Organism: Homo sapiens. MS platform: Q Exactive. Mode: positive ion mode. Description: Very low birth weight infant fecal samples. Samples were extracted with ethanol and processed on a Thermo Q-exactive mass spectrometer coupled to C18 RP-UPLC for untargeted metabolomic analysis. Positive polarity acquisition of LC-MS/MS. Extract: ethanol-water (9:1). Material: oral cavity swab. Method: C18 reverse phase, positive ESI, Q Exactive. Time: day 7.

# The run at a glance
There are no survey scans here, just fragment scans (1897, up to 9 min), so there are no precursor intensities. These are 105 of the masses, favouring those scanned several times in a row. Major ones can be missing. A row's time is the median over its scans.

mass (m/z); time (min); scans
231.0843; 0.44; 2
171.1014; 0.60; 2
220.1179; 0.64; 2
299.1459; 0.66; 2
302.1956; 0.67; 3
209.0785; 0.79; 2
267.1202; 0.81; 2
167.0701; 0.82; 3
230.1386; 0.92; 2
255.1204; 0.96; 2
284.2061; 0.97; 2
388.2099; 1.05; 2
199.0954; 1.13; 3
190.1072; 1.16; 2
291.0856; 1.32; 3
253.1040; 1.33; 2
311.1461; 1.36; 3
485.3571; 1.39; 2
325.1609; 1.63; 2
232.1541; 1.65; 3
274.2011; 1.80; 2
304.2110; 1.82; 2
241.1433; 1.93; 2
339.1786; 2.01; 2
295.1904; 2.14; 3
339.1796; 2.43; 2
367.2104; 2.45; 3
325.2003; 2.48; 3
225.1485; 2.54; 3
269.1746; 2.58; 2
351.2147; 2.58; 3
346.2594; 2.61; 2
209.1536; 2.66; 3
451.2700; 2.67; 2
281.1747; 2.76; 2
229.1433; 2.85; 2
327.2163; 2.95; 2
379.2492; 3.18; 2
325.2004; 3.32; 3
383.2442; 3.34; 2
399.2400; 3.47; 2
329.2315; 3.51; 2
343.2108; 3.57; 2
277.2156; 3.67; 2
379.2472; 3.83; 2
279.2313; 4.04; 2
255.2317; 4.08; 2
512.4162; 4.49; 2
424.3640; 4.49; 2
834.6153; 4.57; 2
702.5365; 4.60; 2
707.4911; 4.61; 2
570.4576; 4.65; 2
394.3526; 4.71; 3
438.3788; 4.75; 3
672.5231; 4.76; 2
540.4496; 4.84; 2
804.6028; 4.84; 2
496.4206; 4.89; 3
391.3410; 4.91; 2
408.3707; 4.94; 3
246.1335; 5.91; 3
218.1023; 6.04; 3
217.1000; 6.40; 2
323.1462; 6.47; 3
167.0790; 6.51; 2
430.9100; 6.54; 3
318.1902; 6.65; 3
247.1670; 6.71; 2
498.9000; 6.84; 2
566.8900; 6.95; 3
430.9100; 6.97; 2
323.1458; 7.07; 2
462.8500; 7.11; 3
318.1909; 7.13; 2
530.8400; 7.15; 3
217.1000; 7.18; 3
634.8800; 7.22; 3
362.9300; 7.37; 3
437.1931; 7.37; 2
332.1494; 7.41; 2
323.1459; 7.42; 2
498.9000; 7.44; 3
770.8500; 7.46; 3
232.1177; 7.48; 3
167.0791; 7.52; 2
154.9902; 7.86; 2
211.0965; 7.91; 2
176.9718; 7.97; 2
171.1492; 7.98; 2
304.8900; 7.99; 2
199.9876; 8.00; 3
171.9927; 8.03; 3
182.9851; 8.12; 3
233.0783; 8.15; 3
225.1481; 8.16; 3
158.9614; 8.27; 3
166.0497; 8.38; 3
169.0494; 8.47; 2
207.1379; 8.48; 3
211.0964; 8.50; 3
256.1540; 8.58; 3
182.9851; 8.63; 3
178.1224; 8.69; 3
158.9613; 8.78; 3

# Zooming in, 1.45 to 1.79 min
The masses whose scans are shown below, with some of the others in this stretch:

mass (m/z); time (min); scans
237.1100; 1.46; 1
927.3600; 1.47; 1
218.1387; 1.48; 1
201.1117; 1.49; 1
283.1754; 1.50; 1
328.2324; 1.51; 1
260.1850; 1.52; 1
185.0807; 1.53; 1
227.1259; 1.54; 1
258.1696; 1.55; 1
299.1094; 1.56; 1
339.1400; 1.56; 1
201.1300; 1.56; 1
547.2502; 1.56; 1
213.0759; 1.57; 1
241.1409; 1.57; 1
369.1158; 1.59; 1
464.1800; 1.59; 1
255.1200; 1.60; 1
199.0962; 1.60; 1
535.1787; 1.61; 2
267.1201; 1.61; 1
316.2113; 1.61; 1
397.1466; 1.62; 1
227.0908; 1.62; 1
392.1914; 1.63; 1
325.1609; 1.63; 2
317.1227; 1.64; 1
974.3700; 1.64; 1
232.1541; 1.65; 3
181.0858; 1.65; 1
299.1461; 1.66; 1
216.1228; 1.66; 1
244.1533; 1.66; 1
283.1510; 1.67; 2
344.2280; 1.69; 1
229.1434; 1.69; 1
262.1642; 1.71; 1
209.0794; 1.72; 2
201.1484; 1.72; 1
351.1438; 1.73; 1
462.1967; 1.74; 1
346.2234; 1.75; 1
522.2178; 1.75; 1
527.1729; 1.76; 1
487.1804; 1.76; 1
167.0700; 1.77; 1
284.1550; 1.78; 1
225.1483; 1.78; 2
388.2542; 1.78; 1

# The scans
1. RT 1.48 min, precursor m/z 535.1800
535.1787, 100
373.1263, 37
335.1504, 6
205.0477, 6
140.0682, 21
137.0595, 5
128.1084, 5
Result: Neutral losses: C6H10O5 to 373.1263. Composition C24H32NaO12+; not identified further. This scan alone may not settle the call. Confidence 0.92.

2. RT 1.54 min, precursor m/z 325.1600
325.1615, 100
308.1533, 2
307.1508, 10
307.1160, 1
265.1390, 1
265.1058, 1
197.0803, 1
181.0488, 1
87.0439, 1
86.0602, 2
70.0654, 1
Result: Neutral losses: H2O to 307.1508. Assigned ions: 307.1508 C15H24NaO5+, 265.1058 C12H18NaO5+, 197.0803 C10H13O4+, 87.0439 C4H7O2+. Tentative composition C15H26NaO6+. Confidence 0.78.

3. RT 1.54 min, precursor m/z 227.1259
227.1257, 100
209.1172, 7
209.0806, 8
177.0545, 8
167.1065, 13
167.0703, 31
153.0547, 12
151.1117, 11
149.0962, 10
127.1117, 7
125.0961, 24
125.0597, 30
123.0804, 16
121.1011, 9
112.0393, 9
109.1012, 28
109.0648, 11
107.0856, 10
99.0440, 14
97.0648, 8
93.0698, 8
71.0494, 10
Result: Small ions: 109.1012 C8H13+, 107.0856 C8H11+, 93.0698 C7H9+, 71.0494 C4H7O+. Formula: undetermined. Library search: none.

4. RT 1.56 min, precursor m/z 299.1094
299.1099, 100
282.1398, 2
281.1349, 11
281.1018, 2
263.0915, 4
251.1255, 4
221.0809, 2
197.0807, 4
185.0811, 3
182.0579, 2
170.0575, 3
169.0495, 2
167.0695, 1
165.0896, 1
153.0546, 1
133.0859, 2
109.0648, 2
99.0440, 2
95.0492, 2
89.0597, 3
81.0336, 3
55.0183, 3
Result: Tentative composition C12H20NaO7+. This spectrum alone may not be enough to confirm it. Confidence 0.63.
Structure candidates for C12H20O7 [M+Na]+, most likely first:
  Triethyl citrate, CCOC(=O)CC(O)(CC(=O)OCC)C(=O)OCC, p=0.44
  not listed, p=0.56

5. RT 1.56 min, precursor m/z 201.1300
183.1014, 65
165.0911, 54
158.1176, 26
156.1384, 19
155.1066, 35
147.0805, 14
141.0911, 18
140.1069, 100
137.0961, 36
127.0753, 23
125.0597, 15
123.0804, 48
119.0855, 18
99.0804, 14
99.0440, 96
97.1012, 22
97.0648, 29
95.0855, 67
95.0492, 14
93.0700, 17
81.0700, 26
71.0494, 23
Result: Small ions: 97.1012 C7H13+, 95.0855 C7H11+, 81.0700 C6H9+, 71.0494 C4H7O+. Formula: undetermined. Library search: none.

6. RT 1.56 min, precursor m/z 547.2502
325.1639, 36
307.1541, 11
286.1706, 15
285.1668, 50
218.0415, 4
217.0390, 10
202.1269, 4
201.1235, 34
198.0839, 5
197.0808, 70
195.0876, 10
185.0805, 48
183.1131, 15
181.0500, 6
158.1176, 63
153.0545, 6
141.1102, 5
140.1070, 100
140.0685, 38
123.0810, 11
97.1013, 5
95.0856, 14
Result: Small ions: 97.1013 C7H13+, 95.0856 C7H11+. Formula: undetermined. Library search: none.

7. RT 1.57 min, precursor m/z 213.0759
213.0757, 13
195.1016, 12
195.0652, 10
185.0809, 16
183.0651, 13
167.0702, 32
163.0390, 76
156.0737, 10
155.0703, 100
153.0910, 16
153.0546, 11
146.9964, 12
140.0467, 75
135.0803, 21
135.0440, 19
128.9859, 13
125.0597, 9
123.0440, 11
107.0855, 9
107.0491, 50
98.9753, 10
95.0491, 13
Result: Neutral losses: CO to 185.0809, CH2O to 183.0651, CH2O2 to 167.0702, C2H4O2 to 153.0546. Fragment formulas: 167.0702 C9H11O3+, 163.0390 C9H7O3+, 155.0703 C8H11O3+, 107.0491 C7H7O+. [M+H]+ of C10H12O5; best candidate, uncertain: Danielone, COc1cc(C(=O)CO)cc(OC)c1O. Confidence 0.64.
Structure candidates for C10H12O5 [M+H]+, most likely first:
  Danielone, COc1cc(C(=O)CO)cc(OC)c1O, p=0.64
  not listed, p=0.36

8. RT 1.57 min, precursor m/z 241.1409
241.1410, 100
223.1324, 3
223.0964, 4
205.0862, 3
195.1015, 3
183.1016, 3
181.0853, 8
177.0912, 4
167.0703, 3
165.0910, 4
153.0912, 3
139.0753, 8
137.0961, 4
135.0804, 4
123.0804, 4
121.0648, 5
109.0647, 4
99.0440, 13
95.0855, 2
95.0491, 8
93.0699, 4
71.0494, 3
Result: Small ions: 71.0494 C4H7O+. Formula: undetermined. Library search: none.

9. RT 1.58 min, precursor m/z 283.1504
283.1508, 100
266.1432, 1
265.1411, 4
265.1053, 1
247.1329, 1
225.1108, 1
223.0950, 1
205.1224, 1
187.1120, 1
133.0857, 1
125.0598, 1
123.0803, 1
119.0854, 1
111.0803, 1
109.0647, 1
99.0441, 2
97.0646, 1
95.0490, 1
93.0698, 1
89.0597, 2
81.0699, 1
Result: Neutral losses: H2O to 265.1411. Ion C13H24NaO5+, likely [M+Na]+ of C13H24O5; structure open. This scan alone may not settle the call. Confidence 0.80.

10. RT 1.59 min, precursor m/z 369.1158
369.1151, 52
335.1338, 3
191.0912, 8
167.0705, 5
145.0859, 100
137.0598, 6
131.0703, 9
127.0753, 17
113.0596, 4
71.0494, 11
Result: Ion C15H22NaO9+, likely [M+Na]+ of C15H22O9; structure open. This scan alone may not settle the call. Confidence 0.72.

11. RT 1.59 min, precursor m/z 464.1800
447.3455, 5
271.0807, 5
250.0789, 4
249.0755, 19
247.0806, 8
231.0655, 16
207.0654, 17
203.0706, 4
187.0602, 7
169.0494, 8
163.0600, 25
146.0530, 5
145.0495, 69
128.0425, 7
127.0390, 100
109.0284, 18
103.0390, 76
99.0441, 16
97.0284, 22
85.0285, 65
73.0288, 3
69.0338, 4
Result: Small ions: 103.0390 C4H7O3+, 85.0285 C4H5O2+. Formula candidates: C25H26N3O6+, score 0.11. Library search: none.

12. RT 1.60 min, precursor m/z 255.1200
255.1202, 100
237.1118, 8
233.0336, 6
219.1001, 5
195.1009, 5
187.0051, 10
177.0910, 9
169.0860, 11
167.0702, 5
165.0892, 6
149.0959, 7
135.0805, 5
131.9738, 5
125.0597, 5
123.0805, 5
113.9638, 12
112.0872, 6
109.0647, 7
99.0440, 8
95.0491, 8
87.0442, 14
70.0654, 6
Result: Neutral losses: 2 H2O to 219.1001. Small ions: 87.0442 C4H7O2+, 70.0654 C4H8N+. Formula: undetermined. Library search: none.

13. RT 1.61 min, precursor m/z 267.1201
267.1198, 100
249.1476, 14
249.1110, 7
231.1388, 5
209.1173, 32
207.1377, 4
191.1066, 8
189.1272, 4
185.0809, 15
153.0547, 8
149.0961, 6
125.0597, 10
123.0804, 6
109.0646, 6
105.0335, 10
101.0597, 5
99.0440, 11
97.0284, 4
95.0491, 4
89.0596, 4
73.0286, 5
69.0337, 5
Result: Ion C12H20NaO5+, likely [M+Na]+ of C12H20O5; structure open. This scan alone may not settle the call. Confidence 0.70.

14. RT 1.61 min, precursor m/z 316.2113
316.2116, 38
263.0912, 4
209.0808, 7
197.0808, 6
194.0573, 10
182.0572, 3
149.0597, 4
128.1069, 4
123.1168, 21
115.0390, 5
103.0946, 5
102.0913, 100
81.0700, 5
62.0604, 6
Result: Ion C16H30NO5+, likely [M+H]+ of C16H29NO5; structure open. This scan alone may not settle the call. Confidence 0.91.
Structure candidates for C16H29NO5 [M+H]+, most likely first:
  COC(=O)CCC(=O)OCCN1C(C)(C)CC(O)CC1(C)C, p=0.40
  C=C(CC(=O)OC)OOCCN1C(C)(C)CC(O)CC1(C)C, p=0.04
  not listed, p=0.56

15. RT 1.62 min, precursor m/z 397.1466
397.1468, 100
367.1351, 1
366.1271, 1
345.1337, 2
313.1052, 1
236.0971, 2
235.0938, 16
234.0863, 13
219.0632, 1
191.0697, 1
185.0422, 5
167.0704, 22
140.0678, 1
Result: Neutral losses: C6H10O5 to 235.0938. Tentatively Dihydrosyringin, COc1cc(CCCO)cc(OC)c1OC1OC(CO)C(O)C(O)C1O or a related isomer (C17H26O9, [M+Na]+). Confidence 0.51.
Structure candidates for C17H26O9 [M+Na]+, most likely first:
  Dihydrosyringin, COc1cc(CCCO)cc(OC)c1OC1OC(CO)C(O)C(O)C1O, p=0.41
  not listed, p=0.59

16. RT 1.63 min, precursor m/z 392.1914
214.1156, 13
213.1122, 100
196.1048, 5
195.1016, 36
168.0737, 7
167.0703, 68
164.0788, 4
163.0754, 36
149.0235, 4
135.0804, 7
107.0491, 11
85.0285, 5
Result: Comes out with scan 15, and together they fit one molecule, C17H26O9, as [M+Na]+ there and [M+NH4]+ here. Tentatively Dihydrosyringin, COc1cc(CCCO)cc(OC)c1OC1OC(CO)C(O)C(O)C1O or a related isomer (C17H26O9, [M+NH4]+). Confidence 0.62. Class: Organooxygen compounds.

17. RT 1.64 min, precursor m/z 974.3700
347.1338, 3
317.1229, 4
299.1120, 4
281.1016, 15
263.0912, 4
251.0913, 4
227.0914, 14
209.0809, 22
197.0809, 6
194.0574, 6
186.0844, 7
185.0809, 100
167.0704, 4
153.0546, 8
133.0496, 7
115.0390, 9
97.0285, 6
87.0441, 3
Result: Assigned ions: 281.1016 C14H17O6+, 227.0914 C11H15O5+, 209.0809 C11H13O4+, 185.0809 C9H13O4+. Tentative composition C40H64NO26+. Confidence 0.67.

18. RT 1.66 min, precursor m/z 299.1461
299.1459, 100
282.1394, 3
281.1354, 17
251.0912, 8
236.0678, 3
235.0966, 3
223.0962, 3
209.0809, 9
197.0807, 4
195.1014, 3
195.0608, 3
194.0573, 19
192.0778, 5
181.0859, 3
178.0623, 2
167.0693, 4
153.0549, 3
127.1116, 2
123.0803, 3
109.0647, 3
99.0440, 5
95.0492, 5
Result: Neutral losses: H2O to 281.1354. Tentative composition C13H24NaO6+. This scan alone may not settle the call.

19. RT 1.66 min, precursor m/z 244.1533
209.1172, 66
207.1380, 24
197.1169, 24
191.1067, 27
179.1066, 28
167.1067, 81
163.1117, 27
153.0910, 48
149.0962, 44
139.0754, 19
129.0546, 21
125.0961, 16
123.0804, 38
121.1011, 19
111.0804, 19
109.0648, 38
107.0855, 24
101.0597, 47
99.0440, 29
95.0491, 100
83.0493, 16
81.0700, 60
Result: Neutral losses: H2O + NH3 to 209.1172, C3H9NO2 to 153.0910. Ion C12H22NO4+, likely [M+NH4]+ of C12H18O4; structure open. Confidence 0.86.

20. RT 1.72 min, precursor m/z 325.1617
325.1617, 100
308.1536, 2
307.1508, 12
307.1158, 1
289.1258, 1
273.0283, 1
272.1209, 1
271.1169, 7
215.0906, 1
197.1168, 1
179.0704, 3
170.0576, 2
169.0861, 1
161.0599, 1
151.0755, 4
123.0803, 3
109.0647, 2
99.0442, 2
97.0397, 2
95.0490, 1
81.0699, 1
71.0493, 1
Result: Neutral losses: H2O to 307.1508. Assigned product ions: 307.1508 C15H24NaO5+, 215.0906 C10H15O5+, 151.0755 C9H11O2+, 109.0647 C7H9O+, 99.0442 C5H7O2+, 95.0490 C6H7O+. Ion C15H26NaO6+, likely [M+Na]+ of C15H26O6; structure open. Confidence 0.80.

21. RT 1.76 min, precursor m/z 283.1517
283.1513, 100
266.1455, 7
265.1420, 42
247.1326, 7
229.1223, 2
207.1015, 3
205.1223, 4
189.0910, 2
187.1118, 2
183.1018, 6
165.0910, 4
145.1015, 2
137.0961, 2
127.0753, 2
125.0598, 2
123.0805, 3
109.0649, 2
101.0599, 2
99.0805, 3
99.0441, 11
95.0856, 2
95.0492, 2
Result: Neutral losses: H2O to 265.1420. Formula candidates: C13H24NaO5+, score 0.17. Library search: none.

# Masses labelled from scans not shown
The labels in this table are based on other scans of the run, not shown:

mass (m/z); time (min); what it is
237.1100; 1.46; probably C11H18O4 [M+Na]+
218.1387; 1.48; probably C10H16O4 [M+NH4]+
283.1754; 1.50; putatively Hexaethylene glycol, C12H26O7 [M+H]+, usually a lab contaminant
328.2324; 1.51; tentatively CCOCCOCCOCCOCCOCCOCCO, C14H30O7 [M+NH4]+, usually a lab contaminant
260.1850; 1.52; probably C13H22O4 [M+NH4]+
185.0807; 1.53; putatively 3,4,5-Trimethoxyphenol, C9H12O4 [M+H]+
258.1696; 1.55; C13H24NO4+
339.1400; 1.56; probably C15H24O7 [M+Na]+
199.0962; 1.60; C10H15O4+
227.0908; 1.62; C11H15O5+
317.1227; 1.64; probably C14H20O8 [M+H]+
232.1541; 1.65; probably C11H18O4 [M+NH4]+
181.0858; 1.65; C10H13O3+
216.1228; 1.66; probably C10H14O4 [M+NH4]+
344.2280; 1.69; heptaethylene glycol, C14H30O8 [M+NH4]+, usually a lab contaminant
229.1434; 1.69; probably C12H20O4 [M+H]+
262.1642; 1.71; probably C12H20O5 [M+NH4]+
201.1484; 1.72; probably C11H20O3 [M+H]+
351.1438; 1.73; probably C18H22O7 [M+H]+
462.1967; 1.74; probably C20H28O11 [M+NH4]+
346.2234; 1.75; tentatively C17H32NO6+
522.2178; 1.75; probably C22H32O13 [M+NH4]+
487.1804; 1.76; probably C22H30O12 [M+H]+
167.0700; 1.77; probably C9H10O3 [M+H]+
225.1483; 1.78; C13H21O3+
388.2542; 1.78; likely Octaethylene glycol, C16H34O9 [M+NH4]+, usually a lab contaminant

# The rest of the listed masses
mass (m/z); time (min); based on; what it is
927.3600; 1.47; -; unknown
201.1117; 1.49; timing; probably [M+H]+ of the molecule that gives 218.1387 (C10H16O4)
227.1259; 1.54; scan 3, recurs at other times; unknown (perhaps background, or a peak's tail)
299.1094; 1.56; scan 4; tentatively C12H20NaO7+
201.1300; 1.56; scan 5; unknown
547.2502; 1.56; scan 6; unknown
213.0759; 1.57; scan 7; tentatively Danielone, C10H12O5 [M+H]+
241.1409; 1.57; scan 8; unknown
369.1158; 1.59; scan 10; probably C15H22O9 [M+Na]+
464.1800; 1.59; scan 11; unknown
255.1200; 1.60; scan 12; unknown
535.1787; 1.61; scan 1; probably C24H32NaO12+
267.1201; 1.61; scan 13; probably C12H20O5 [M+Na]+
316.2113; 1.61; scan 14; probably C16H29NO5 [M+H]+
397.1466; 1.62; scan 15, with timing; probably [M+Na]+ of the molecule that gives 392.1914 (tentatively Dihydrosyringin or an isomer)
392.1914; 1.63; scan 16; tentatively Dihydrosyringin or an isomer, C17H26O9 [M+NH4]+
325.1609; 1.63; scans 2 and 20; probably C15H26O6 [M+Na]+
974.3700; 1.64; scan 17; tentatively C40H64NO26+
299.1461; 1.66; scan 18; tentatively C13H24NaO6+
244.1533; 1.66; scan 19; probably C12H18O4 [M+NH4]+
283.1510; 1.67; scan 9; probably C13H24O5 [M+Na]+
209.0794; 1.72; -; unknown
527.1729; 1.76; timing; probably [M+Na]+ of the molecule that gives 522.2178 (C22H32O13)
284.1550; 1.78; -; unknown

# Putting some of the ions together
- At 1.48 min, 2 masses probably come from one molecule, C10H16O4: 218.1387 [M+NH4]+ and 201.1117 [M+H]+.
- At 1.63 min, 2 masses probably come from one molecule, tentatively Dihydrosyringin or an isomer (C17H26O9): 392.1914 [M+NH4]+ and 397.1466 [M+Na]+.
- At 1.75 min, 2 masses probably come from one molecule, C22H32O13: 522.2178 [M+NH4]+ and 527.1729 [M+Na]+.